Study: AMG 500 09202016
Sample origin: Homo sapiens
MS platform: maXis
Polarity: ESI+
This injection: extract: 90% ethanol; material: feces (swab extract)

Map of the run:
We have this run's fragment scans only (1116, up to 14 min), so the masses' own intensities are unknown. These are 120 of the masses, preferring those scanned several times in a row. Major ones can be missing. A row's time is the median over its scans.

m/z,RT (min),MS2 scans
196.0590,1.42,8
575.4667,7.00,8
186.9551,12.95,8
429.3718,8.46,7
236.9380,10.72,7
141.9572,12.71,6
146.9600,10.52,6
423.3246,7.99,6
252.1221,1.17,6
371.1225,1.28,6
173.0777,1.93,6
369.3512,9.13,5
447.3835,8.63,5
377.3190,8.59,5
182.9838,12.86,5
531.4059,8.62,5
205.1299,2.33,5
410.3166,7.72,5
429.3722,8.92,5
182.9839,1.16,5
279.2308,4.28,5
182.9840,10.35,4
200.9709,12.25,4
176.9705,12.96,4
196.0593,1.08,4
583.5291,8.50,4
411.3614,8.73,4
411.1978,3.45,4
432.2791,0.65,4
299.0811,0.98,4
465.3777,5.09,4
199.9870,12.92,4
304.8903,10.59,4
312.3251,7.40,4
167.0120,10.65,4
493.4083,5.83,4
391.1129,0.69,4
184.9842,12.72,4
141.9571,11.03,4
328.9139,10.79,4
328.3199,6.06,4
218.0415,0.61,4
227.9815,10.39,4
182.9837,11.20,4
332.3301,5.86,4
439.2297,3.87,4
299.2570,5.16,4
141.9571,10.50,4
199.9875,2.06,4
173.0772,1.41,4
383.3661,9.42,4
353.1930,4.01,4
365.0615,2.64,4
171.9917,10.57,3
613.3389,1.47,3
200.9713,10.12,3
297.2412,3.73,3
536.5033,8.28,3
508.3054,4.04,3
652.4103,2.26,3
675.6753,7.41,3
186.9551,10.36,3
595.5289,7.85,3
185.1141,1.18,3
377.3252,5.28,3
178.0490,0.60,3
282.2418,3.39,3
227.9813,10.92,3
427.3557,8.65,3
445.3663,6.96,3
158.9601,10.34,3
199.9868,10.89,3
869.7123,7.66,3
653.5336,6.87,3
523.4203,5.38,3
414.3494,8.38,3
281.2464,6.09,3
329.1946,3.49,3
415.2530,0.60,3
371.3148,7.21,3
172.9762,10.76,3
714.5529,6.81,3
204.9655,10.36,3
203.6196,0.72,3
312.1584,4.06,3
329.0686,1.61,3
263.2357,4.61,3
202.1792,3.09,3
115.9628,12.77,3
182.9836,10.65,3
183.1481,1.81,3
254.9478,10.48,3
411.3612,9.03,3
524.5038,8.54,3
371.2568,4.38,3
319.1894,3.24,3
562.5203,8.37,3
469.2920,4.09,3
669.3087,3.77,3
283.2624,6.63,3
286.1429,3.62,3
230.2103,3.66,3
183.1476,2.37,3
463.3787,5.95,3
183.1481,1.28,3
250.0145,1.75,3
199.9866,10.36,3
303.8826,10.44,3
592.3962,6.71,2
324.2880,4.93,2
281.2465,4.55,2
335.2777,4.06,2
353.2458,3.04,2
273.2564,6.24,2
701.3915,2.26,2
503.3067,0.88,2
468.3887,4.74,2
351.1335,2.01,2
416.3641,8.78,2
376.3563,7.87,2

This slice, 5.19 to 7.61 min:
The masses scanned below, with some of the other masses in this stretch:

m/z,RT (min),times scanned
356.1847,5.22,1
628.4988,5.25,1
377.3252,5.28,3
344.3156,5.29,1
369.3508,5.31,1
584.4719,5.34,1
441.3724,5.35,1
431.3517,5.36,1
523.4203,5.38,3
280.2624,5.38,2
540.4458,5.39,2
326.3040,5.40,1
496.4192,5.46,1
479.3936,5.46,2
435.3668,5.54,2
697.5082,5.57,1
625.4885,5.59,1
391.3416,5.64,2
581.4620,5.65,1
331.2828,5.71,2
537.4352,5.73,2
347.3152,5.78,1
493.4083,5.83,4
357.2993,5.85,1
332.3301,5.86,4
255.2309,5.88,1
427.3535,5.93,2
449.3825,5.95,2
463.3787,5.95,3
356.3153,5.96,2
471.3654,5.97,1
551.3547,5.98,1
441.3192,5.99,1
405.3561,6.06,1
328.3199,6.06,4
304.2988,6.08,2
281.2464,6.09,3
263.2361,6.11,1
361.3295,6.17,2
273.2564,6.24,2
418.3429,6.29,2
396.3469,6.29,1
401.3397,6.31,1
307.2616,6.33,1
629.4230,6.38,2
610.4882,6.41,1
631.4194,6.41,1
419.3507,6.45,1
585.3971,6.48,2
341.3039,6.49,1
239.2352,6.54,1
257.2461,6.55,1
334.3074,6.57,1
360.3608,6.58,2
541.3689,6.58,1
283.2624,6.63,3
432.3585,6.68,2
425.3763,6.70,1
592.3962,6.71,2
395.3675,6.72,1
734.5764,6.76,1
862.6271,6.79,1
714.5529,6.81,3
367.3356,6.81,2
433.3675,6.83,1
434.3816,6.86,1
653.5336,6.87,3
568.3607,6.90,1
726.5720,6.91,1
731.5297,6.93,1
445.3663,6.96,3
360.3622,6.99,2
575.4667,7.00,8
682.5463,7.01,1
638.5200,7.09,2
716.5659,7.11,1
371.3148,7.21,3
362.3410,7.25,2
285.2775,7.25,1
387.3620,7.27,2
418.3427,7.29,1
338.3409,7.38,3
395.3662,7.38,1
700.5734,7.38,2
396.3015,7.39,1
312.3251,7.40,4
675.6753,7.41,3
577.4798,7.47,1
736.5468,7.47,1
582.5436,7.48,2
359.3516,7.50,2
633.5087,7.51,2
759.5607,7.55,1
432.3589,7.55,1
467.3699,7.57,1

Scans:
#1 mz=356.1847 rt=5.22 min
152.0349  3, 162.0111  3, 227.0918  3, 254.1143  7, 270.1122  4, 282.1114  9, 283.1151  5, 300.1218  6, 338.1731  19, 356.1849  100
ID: Composition C21H26NO4+; not identified further.
Assigned peaks: 356.1849 C21H26NO4+ precursor; 338.1731 C21H24NO3+ (loss of H2O); 300.1218 C17H18NO4+ (loss of C4H8); 282.1114 C17H16NO3+ (loss of C4H10O); 270.1122 C16H16NO3+ (loss of C5H10O); 254.1143 C16H16NO2+; 227.0918 C14H13NO2+•

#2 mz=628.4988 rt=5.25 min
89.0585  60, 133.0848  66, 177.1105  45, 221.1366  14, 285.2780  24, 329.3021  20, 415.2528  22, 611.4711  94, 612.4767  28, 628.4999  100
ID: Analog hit: Polidocanol | CCCCCCCCCCCCOCCOCCOCCOCCOCCOCCOCCOCCOCCO | [M+NH4]+ | delta +28.0313 | +C2H4. That gives C32H66O10 ([M+NH4]+). The link is tentative.
Assigned peaks: 628.4999 C32H70NO10+ precursor; 611.4711 C32H67O10+ (loss of NH3); 415.2528 C18H39O10+; 329.3021 C20H41O3+; 285.2780 C18H37O2+; 221.1366 C10H21O5+; 177.1105 C8H17O4+; 133.0848 C6H13O3+; 89.0585 C4H9O2+

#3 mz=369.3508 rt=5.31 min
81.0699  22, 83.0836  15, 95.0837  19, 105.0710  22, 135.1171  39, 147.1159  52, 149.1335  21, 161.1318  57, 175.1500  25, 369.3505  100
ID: Composition C27H45+; not identified further.

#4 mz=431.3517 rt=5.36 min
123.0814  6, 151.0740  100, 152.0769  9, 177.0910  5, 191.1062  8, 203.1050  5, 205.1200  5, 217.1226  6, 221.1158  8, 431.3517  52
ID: Composition C28H47O3+; not identified further.
Assigned peaks: 431.3517 C28H47O3+ precursor; 221.1158 C13H17O3+; 205.1200 C13H17O2+; 203.1050 C13H15O2+; 191.1062 C12H15O2+; 151.0740 C9H11O2+

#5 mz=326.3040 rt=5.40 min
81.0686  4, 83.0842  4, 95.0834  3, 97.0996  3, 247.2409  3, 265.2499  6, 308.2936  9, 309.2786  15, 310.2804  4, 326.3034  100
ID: Composition C20H40NO2+; not identified further.
Assigned peaks: 326.3034 C20H40NO2+ precursor; 309.2786 C20H37O2+ (loss of NH3); 308.2936 C20H38NO+ (loss of H2O); 265.2499 C18H33O+ (loss of C2H7NO); 247.2409 C18H31+; 97.0996 C7H13+; 83.0842 C6H11+; 81.0686 C6H9+

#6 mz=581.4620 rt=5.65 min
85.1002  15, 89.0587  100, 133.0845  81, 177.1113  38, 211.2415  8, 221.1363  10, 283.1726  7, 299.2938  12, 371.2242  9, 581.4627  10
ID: C31H65O9+; most likely C31H64O9 as [M+H]+. No structure assigned. Class: Organooxygen compounds.
Ranked candidates for C31H64O9 [M+H]+: CCCCCCCCCCCCCCCOCCOCCOCCOCCOCCOCCOCCOCCO: 0.38; something else: 0.62
Assigned peaks: 581.4627 C31H65O9+ precursor; 371.2242 C16H35O9+; 299.2938 C19H39O2+; 283.1726 C12H27O7+; 211.2415 C15H31+; 85.1002 C6H13+

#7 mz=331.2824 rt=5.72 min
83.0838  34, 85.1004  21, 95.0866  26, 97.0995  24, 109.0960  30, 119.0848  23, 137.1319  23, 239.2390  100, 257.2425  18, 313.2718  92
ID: C19H39O4+; most likely C19H38O4 as [M+H]+. No structure assigned.
Assigned peaks: 313.2718 C19H37O3+ (loss of H2O); 137.1319 C10H17+; 119.0848 C9H11+; 97.0995 C7H13+; 85.1004 C6H13+; 83.0838 C6H11+

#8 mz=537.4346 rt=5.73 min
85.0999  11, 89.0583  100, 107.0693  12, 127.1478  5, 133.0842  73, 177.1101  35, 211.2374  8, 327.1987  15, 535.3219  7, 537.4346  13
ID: C29H61O8+; most likely C29H60O8 as [M+H]+. No structure assigned.
Ranked candidates for C29H60O8 [M+H]+: CCCCCCCCCCCCCCCOCCOCCOCCOCCOCCOCCOCCO: 0.37; CC(C)CCCC(C)CCCC(C)CCOCCOCCOCCOCCOCCOCCOCCO: 0.03; something else: 0.60
Assigned peaks: 537.4346 C29H61O8+ precursor; 327.1987 C14H31O8+; 127.1478 C9H19+; 107.0693 C4H11O3+; 85.0999 C6H13+

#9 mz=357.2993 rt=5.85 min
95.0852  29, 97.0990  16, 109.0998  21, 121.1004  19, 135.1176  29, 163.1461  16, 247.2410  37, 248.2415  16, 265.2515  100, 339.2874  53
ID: Tentative: MG 18:1 (C21H40O4, [M+H]+).
Assigned peaks: 339.2874 C21H39O3+ (loss of H2O); 265.2515 C18H33O+ (loss of C3H8O3); 247.2410 C18H31+; 163.1461 C12H19+; 121.1004 C9H13+; 109.0998 C8H13+; 95.0852 C7H11+

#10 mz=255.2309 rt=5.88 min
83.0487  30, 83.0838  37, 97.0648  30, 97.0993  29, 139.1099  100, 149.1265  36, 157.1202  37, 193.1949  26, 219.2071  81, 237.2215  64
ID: Composition C16H31O2+; not identified further.
Assigned peaks: 193.1949 C14H25+ (loss of C2H6O2); 157.1202 C9H17O2+ (loss of C7H14); 139.1099 C9H15O+; 97.0993 C7H13+; 97.0648 C6H9O+; 83.0838 C6H11+; 83.0487 C5H7O+

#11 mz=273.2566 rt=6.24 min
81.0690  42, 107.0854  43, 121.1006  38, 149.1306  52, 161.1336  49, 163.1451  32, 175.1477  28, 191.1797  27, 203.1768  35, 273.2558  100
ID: Composition C20H33+; not identified further.
Assigned peaks: 273.2558 C20H33+ precursor; 203.1768 C15H23+ (loss of C5H10); 175.1477 C13H19+ (loss of C7H14); 149.1306 C11H17+; 121.1006 C9H13+; 107.0854 C8H11+; 81.0690 C6H9+

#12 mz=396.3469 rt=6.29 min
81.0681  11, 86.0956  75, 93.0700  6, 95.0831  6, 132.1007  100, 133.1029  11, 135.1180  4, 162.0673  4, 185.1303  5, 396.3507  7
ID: Level 3: C24H45NO3 | [M+H]+ | FA 18:1 amide of leucine or isomer. The chain is known only by its carbons and double bonds.
Assigned peaks: 132.1007 C6H14NO2+; 93.0700 C7H9+; 86.0956 C5H12N+; 81.0681 C6H9+

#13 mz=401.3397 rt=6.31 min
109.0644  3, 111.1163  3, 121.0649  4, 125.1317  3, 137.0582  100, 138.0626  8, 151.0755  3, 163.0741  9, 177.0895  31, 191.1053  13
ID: Composition C27H45O2+; not identified further.
Assigned peaks: 191.1053 C12H15O2+; 177.0895 C11H13O2+; 163.0741 C10H11O2+; 137.0582 C8H9O2+

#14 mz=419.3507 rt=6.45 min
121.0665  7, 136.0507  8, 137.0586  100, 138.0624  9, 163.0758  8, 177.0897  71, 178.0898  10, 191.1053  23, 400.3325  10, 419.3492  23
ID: Composition C27H47O3+; not identified further.
Assigned peaks: 419.3492 C27H47O3+ precursor; 191.1053 C12H15O2+; 177.0897 C11H13O2+; 137.0586 C8H9O2+

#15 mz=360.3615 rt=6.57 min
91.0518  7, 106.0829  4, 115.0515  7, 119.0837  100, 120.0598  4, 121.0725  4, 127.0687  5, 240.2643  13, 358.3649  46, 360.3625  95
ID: Composition C25H46N+; not identified further.
Assigned peaks: 360.3625 C25H46N+ precursor; 119.0837 C9H11+

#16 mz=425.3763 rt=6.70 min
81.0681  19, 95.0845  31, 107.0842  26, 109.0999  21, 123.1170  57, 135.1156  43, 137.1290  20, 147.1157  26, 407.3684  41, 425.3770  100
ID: Composition C30H49O+; not identified further.
Ranked candidates: taraxerone, CC1(C)CCC2(C)CC=C3C(C)(CCC4C3(C)CCC3C(C)(C)C(=O)CCC34C)C2C1 as [M+H]+: 0.06; Protopanaxadiol, CC(C)=CCCC(C)(O)C1CCC2(C)C1C(O)CC1C3(C)CCC(O)C(C)(C)C3CCC12C as [M+H-2H2O]+: 0.04; something else: 0.90
Assigned peaks: 425.3770 C30H49O+ precursor; 147.1157 C11H15+; 135.1156 C10H15+; 123.1170 C9H15+; 109.0999 C8H13+; 107.0842 C8H11+; 95.0845 C7H11+; 81.0681 C6H9+

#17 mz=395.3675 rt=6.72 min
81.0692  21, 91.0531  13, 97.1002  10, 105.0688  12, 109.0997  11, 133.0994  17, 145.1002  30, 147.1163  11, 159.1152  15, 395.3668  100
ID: Best ion formula, uncertain: C29H47+.
Ranked candidates: Ikshusterol, CCC(CCC(C)C1CCC2C3C(O)C=C4CC(O)CCC4(C)C3CCC12C)C(C)C as [M+H-2H2O]+: 0.19; Stigmast-4-ene-3,6-diol, CCC(CCC(C)C1CCC2C3CC(O)C4=CC(O)CCC4(C)C3CCC12C)C(C)C as [M+H-2H2O]+: 0.04; CCC(CCC(C)C1CCC2C3C=CC4=CC=CCC4(C)C3CCC12C)C(C)C as [M+H]+: 0.04; something else: 0.73
Assigned peaks: 395.3668 C29H47+ precursor; 159.1152 C12H15+; 147.1163 C11H15+; 145.1002 C11H13+; 133.0994 C10H13+; 109.0997 C8H13+; 105.0688 C8H9+; 97.1002 C7H13+; 91.0531 C7H7+; 81.0692 C6H9+

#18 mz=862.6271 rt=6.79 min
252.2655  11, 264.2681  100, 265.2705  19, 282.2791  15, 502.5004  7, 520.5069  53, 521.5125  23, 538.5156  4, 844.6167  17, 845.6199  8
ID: Lipid Hex2Cer 18:1;O2/16:0 (C46H87NO13, [M+H]+), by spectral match.
Assigned peaks: 538.5156 C34H68NO3+; 520.5069 C34H66NO2+; 264.2681 C18H34N+; 252.2655 C17H34N+

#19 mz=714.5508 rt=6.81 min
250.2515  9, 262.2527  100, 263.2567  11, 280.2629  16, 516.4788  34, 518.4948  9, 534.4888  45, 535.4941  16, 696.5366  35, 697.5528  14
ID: Tentatively the lipid HexCer 34:2;O3 (C40H75NO9, [M+H]+).
Assigned peaks: 696.5366 C40H74NO8+ (loss of H2O); 280.2629 C18H34NO+; 262.2527 C18H32N+; 250.2515 C17H32N+

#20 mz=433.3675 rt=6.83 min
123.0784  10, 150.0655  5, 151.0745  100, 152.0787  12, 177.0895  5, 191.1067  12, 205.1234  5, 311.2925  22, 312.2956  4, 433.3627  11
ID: C28H49O3+; most likely C28H48O3 as [M+H]+. No structure assigned.
Assigned peaks: 433.3627 C28H49O3+ precursor; 311.2925 C20H39O2+; 177.0895 C11H13O2+; 151.0745 C9H11O2+; 123.0784 C8H11O+

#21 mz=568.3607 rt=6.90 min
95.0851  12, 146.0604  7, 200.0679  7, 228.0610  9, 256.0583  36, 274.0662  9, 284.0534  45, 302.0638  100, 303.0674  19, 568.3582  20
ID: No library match. Formula: undetermined. Fragments with one fitting formula: 95.0851 C7H11+.

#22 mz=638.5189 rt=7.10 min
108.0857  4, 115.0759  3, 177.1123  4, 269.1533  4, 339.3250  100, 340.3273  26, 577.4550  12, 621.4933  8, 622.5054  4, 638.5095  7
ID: C34H72NO9+; most likely C34H68O9 as [M+NH4]+. No structure assigned.
Ranked candidates for C34H68O9 [M+NH4]+: CCCCCCCCCCCCCCCCCCCC(=O)OCCOCCOCCOCCOCCOCCOCCO (in silico): 0.18; CCCCCCCCC=CCCCCCCCCOCCOCCOCCOCCOCCOCCOCCOCCO: 0.07; something else: 0.75
Assigned peaks: 638.5095 C34H72NO9+ precursor; 339.3250 C22H43O2+

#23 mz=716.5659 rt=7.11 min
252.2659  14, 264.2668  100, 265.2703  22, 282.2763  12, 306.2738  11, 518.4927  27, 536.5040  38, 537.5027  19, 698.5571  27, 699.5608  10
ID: C40H78NO9+; most likely C40H77NO9 as [M+H]+. No structure assigned.
Assigned peaks: 537.5027 C38H65O+; 518.4927 C34H64NO2+; 282.2763 C18H36NO+; 264.2668 C18H34N+; 252.2659 C17H34N+

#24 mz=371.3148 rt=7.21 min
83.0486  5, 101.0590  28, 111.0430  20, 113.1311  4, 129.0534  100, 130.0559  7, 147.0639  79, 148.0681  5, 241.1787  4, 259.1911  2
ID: Level 2: Di(2-ethylhexyl) adipate | C22H42O4 | [M+H]+ | CCCCC(CC)COC(=O)CCCCC(=O)OCC(CC)CCCC.
Assigned peaks: 241.1787 C14H25O3+ from *C(=O)CCCCC(=O)OCC(CC)CCCC; 147.0639 C6H11O4+; 129.0534 C6H9O3+; 111.0430 C6H7O2+; 101.0590 C5H9O2+

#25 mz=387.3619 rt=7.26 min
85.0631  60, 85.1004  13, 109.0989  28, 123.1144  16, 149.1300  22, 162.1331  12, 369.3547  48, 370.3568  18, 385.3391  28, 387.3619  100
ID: Best ion formula, uncertain: C27H47O+.

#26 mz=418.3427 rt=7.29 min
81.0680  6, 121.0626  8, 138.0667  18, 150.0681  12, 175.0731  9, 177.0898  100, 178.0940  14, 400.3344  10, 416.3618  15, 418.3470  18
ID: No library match. Formula candidates: C25H44N3O2+ 0.13.

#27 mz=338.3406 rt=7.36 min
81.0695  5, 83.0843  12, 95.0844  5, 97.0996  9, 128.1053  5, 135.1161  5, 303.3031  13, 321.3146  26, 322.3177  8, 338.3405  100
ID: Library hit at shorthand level: FA 22:1 amide | C22H43NO | [M+H]+.
Assigned peaks: 338.3405 C22H44NO+ precursor; 321.3146 C22H41O+ (loss of NH3); 303.3031 C22H39+ (loss of H2O + NH3); 135.1161 C10H15+; 128.1053 C7H14NO+; 97.0996 C7H13+; 95.0844 C7H11+; 83.0843 C6H11+; 81.0695 C6H9+

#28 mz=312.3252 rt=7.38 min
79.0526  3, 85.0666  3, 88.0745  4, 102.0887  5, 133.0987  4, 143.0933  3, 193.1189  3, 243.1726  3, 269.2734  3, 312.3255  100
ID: Best ion formula, uncertain: C20H42NO+.

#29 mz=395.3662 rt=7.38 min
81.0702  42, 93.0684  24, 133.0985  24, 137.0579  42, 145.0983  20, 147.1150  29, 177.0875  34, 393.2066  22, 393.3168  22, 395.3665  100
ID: Best ion formula, uncertain: C29H47+. Some main peaks are unassigned, so the spectrum may be mixed.

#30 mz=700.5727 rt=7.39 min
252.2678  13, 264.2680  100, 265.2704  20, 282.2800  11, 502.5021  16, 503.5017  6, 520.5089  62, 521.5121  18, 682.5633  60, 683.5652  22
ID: [M+H]+ of HexCer 18:1;O2/16:0, C40H77NO8 (rule-based lipid annotation).
Assigned peaks: 264.2680 C18H34N+; 252.2678 C17H34N+

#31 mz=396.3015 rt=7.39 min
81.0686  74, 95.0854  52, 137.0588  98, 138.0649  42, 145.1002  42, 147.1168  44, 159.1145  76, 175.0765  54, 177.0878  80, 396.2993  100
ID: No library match. Formula: undetermined. Fragments with one fitting formula: 147.1168 C11H15+, 145.1002 C11H13+, 95.0854 C7H11+, 81.0686 C6H9+.

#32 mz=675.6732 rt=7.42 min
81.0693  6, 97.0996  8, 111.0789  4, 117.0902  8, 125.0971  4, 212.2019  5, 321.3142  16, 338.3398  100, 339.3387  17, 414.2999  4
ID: Best ion formula, uncertain: C44H87N2O2+.
Assigned peaks: 338.3398 C22H44NO+; 321.3142 C22H41O+; 117.0902 C6H13O2+; 97.0996 C7H13+; 81.0693 C6H9+

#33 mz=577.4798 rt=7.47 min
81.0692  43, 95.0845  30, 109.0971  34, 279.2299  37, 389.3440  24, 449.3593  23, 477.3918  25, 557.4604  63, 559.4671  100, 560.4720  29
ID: Best ion formula, uncertain: C36H65O5+.
Assigned peaks: 559.4671 C36H63O4+ (loss of H2O); 477.3918 C30H53O4+; 449.3593 C28H49O4+; 279.2299 C18H31O2+; 95.0845 C7H11+; 81.0692 C6H9+

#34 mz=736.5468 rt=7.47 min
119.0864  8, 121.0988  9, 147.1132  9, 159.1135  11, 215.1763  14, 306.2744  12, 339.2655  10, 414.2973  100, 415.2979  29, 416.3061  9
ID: Best ion formula, uncertain: C46H74NO6+. This spectrum alone may not be enough to confirm it.
Ranked candidates for C46H73NO6 [M+H]+: CCC=CCC=CCC=CCC=CCCCCCCC(=O)OC1CCC2(C)C(CCC3C2CC(O)C2(C)C(C(C)CCC(=O)NCC(=O)O)CCC32)C1: 0.30; something else: 0.70
Assigned peaks: 414.2973 C26H40NO3+; 339.2655 C24H35O+; 215.1763 C16H23+

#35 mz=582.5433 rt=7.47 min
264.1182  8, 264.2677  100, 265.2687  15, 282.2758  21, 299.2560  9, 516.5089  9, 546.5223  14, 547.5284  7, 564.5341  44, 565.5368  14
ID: C36H72NO4+; most likely C36H71NO4 as [M+H]+. No structure assigned.
Assigned peaks: 564.5341 C36H70NO3+ (loss of H2O); 546.5223 C36H68NO2+ (loss of 2 H2O); 516.5089 C35H66NO+; 299.2560 C18H35O3+; 282.2758 C18H36NO+; 264.2677 C18H34N+

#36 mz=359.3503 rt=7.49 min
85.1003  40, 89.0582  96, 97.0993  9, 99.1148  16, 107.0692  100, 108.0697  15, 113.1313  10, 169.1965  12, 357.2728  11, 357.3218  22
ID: C22H47O3+; most likely C22H46O3 as [M+H]+. No structure assigned.
Ranked candidates for C22H46O3 [M+H]+: 2-(2-octadecoxyethoxy)ethanol, CCCCCCCCCCCCCCCCCCOCCOCCO: 0.42; 2-[2-(16-methylheptadecoxy)ethoxy]ethanol, CC(C)CCCCCCCCCCCCCCCOCCOCCO: 0.06; something else: 0.52
Assigned peaks: 113.1313 C8H17+; 107.0692 C4H11O3+; 97.0993 C7H13+; 85.1003 C6H13+

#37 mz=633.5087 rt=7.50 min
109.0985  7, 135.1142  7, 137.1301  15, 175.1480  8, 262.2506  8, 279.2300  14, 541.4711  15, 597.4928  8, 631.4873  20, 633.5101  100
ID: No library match. Formula: undetermined.

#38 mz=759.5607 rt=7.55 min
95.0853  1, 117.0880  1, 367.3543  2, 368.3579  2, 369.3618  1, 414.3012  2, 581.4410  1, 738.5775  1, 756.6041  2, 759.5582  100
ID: Best ion formula, uncertain: C40H80NaO11+. Another ion of the same compound would help confirm this.

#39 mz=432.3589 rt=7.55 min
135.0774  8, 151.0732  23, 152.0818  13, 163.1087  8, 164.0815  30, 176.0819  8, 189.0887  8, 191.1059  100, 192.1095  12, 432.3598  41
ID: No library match. Formula candidates: C24H51NO3P+ 0.17.

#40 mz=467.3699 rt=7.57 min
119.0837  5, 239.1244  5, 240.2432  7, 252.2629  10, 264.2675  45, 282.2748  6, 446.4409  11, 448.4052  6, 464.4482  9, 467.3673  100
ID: Best ion formula, uncertain: C26H52NaO5+. Another ion of the same compound would help confirm this.

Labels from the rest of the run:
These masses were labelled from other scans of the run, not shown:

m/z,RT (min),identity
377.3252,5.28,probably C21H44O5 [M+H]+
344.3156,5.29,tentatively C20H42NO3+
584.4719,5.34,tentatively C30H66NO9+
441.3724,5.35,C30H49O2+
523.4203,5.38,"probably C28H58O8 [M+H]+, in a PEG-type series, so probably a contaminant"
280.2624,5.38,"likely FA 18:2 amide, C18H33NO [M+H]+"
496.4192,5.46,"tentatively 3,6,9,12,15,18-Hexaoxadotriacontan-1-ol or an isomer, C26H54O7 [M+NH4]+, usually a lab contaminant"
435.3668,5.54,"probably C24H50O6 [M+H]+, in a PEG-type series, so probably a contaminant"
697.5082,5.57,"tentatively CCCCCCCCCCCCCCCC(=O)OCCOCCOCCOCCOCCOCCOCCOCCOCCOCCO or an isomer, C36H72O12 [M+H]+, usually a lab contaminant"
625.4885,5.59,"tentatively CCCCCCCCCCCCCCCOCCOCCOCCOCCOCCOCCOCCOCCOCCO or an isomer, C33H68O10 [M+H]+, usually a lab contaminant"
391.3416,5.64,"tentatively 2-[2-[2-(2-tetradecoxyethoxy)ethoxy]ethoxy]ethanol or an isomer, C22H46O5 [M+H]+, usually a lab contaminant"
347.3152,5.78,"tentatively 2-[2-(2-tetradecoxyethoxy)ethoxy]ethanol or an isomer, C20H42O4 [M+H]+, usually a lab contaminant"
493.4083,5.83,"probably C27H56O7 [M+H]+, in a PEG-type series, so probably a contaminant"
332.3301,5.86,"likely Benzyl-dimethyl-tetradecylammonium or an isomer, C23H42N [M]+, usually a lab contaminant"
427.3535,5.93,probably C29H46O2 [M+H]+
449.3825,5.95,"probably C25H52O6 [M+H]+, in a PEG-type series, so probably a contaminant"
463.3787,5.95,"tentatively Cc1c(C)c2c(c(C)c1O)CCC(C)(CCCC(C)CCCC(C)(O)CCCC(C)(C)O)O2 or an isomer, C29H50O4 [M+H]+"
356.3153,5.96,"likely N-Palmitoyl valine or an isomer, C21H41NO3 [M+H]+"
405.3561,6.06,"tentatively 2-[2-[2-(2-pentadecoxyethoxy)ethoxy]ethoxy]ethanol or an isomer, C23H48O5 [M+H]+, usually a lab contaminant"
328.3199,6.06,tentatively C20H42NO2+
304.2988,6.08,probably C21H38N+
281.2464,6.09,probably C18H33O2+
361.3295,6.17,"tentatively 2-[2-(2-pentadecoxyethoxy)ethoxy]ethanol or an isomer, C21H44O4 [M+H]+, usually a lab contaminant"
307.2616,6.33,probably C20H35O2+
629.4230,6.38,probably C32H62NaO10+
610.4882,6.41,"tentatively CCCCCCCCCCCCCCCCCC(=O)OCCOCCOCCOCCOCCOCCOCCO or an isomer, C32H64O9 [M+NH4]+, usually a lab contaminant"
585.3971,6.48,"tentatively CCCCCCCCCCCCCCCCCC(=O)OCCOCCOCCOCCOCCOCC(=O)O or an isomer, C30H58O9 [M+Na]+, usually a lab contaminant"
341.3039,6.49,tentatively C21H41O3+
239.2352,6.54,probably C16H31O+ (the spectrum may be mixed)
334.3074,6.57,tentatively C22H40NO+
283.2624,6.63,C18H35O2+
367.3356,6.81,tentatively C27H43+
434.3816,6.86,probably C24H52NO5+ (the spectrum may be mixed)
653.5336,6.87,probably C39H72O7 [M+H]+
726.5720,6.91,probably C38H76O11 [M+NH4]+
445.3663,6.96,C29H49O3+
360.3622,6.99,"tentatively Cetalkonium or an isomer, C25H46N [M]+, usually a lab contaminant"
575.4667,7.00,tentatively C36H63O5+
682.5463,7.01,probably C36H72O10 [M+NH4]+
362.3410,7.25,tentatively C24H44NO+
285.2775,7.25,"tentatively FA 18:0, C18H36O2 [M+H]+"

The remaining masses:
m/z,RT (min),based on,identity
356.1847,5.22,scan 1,C21H26NO4+
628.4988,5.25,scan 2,probably C32H66O10 [M+NH4]+
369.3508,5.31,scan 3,probably C27H45+
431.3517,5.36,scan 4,C28H47O3+
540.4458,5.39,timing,"probably [M+NH4]+ of the molecule that gives 523.4203 (C28H58O8), in a PEG-type series, so probably a contaminant"
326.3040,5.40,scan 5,C20H40NO2+
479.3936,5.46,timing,"probably [M+H]+ of the molecule that gives 496.4192 (tentatively 3,6,9,12,15,18-Hexaoxadotriacontan-1-ol or an isomer), usually a lab contaminant"
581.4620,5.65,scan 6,"probably C31H64O9 [M+H]+, in a PEG-type series, so probably a contaminant"
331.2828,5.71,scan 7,probably C19H38O4 [M+H]+
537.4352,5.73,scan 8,"probably C29H60O8 [M+H]+, in a PEG-type series, so probably a contaminant"
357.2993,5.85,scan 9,"tentatively MG 18:1 or an isomer, C21H40O4 [M+H]+"
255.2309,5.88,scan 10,C16H31O2+
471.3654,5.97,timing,"probably [M+Na]+ of the molecule that gives 449.3825 (C25H52O6), in a PEG-type series, so probably a contaminant"
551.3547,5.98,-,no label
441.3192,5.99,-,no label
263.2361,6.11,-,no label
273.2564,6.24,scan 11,C20H33+
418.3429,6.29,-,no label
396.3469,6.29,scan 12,"tentatively FA 18:1 amide of leucine or an isomer, C24H45NO3 [M+H]+"
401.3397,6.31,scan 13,C27H45O2+
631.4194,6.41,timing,"probably [M+K]+ of the molecule that gives 610.4882 (tentatively CCCCCCCCCCCCCCCCCC(=O)OCCOCCOCCOCCOCCOCCOCCO or an isomer), usually a lab contaminant"
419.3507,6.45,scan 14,C27H47O3+
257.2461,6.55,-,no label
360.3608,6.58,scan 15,C25H46N+
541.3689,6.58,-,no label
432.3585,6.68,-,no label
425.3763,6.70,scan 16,C30H49O+
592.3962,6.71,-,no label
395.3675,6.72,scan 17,tentatively C29H47+
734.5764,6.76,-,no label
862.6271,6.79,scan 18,"putatively Hex2Cer 18:1;O2/16:0, C46H87NO13 [M+H]+"
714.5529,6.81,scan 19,"tentatively HexCer 34:2;O3, C40H75NO9 [M+H]+"
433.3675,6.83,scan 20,probably C28H48O3 [M+H]+
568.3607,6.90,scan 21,no label
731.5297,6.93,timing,probably [M+Na]+ of the molecule that gives 726.5720 (C38H76O11)
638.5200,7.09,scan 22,probably C34H68O9 [M+NH4]+
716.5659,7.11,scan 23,probably C40H77NO9 [M+H]+
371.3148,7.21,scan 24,"putatively Di(2-ethylhexyl) adipate, C22H42O4 [M+H]+, usually a lab contaminant"
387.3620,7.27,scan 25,tentatively C27H47O+
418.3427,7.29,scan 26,no label
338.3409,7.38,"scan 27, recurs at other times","putatively FA 22:1 amide, C22H43NO [M+H]+, usually a lab contaminant (perhaps background, or a peak's tail)"
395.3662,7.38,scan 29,tentatively C29H47+ (the spectrum may be mixed)
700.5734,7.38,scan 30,"HexCer 18:1;O2/16:0, C40H77NO8 [M+H]+"
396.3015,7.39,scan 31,no label
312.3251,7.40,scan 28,tentatively C20H42NO+
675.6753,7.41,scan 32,tentatively C44H87N2O2+
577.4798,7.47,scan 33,tentatively C36H65O5+
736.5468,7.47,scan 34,tentatively C46H74NO6+
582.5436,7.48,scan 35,probably C36H71NO4 [M+H]+
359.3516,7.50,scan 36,probably C22H46O3 [M+H]+
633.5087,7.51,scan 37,no label
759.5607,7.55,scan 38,tentatively C40H80NaO11+
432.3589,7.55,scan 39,no label
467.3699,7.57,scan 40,tentatively C26H52NaO5+

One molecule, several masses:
- At 5.38 min, 2 masses probably come from one molecule, C28H58O8, in a PEG-type series, so probably a contaminant: 523.4203 [M+H]+ and 540.4458 [M+NH4]+.
- At 5.46 min, 2 masses probably come from one molecule, tentatively 3,6,9,12,15,18-Hexaoxadotriacontan-1-ol or an isomer (C26H54O7), usually a lab contaminant: 496.4192 [M+NH4]+ and 479.3936 [M+H]+.
- At 5.95 min, 2 masses probably come from one molecule, C25H52O6, in a PEG-type series, so probably a contaminant: 449.3825 [M+H]+ and 471.3654 [M+Na]+.
- At 6.41 min, 2 masses probably come from one molecule, tentatively CCCCCCCCCCCCCCCCCC(=O)OCCOCCOCCOCCOCCOCCOCCO or an isomer (C32H64O9), usually a lab contaminant: 610.4882 [M+NH4]+ and 631.4194 [M+K]+.
- At 6.91 min, 2 masses probably come from one molecule, C38H76O11: 726.5720 [M+NH4]+ and 731.5297 [M+Na]+.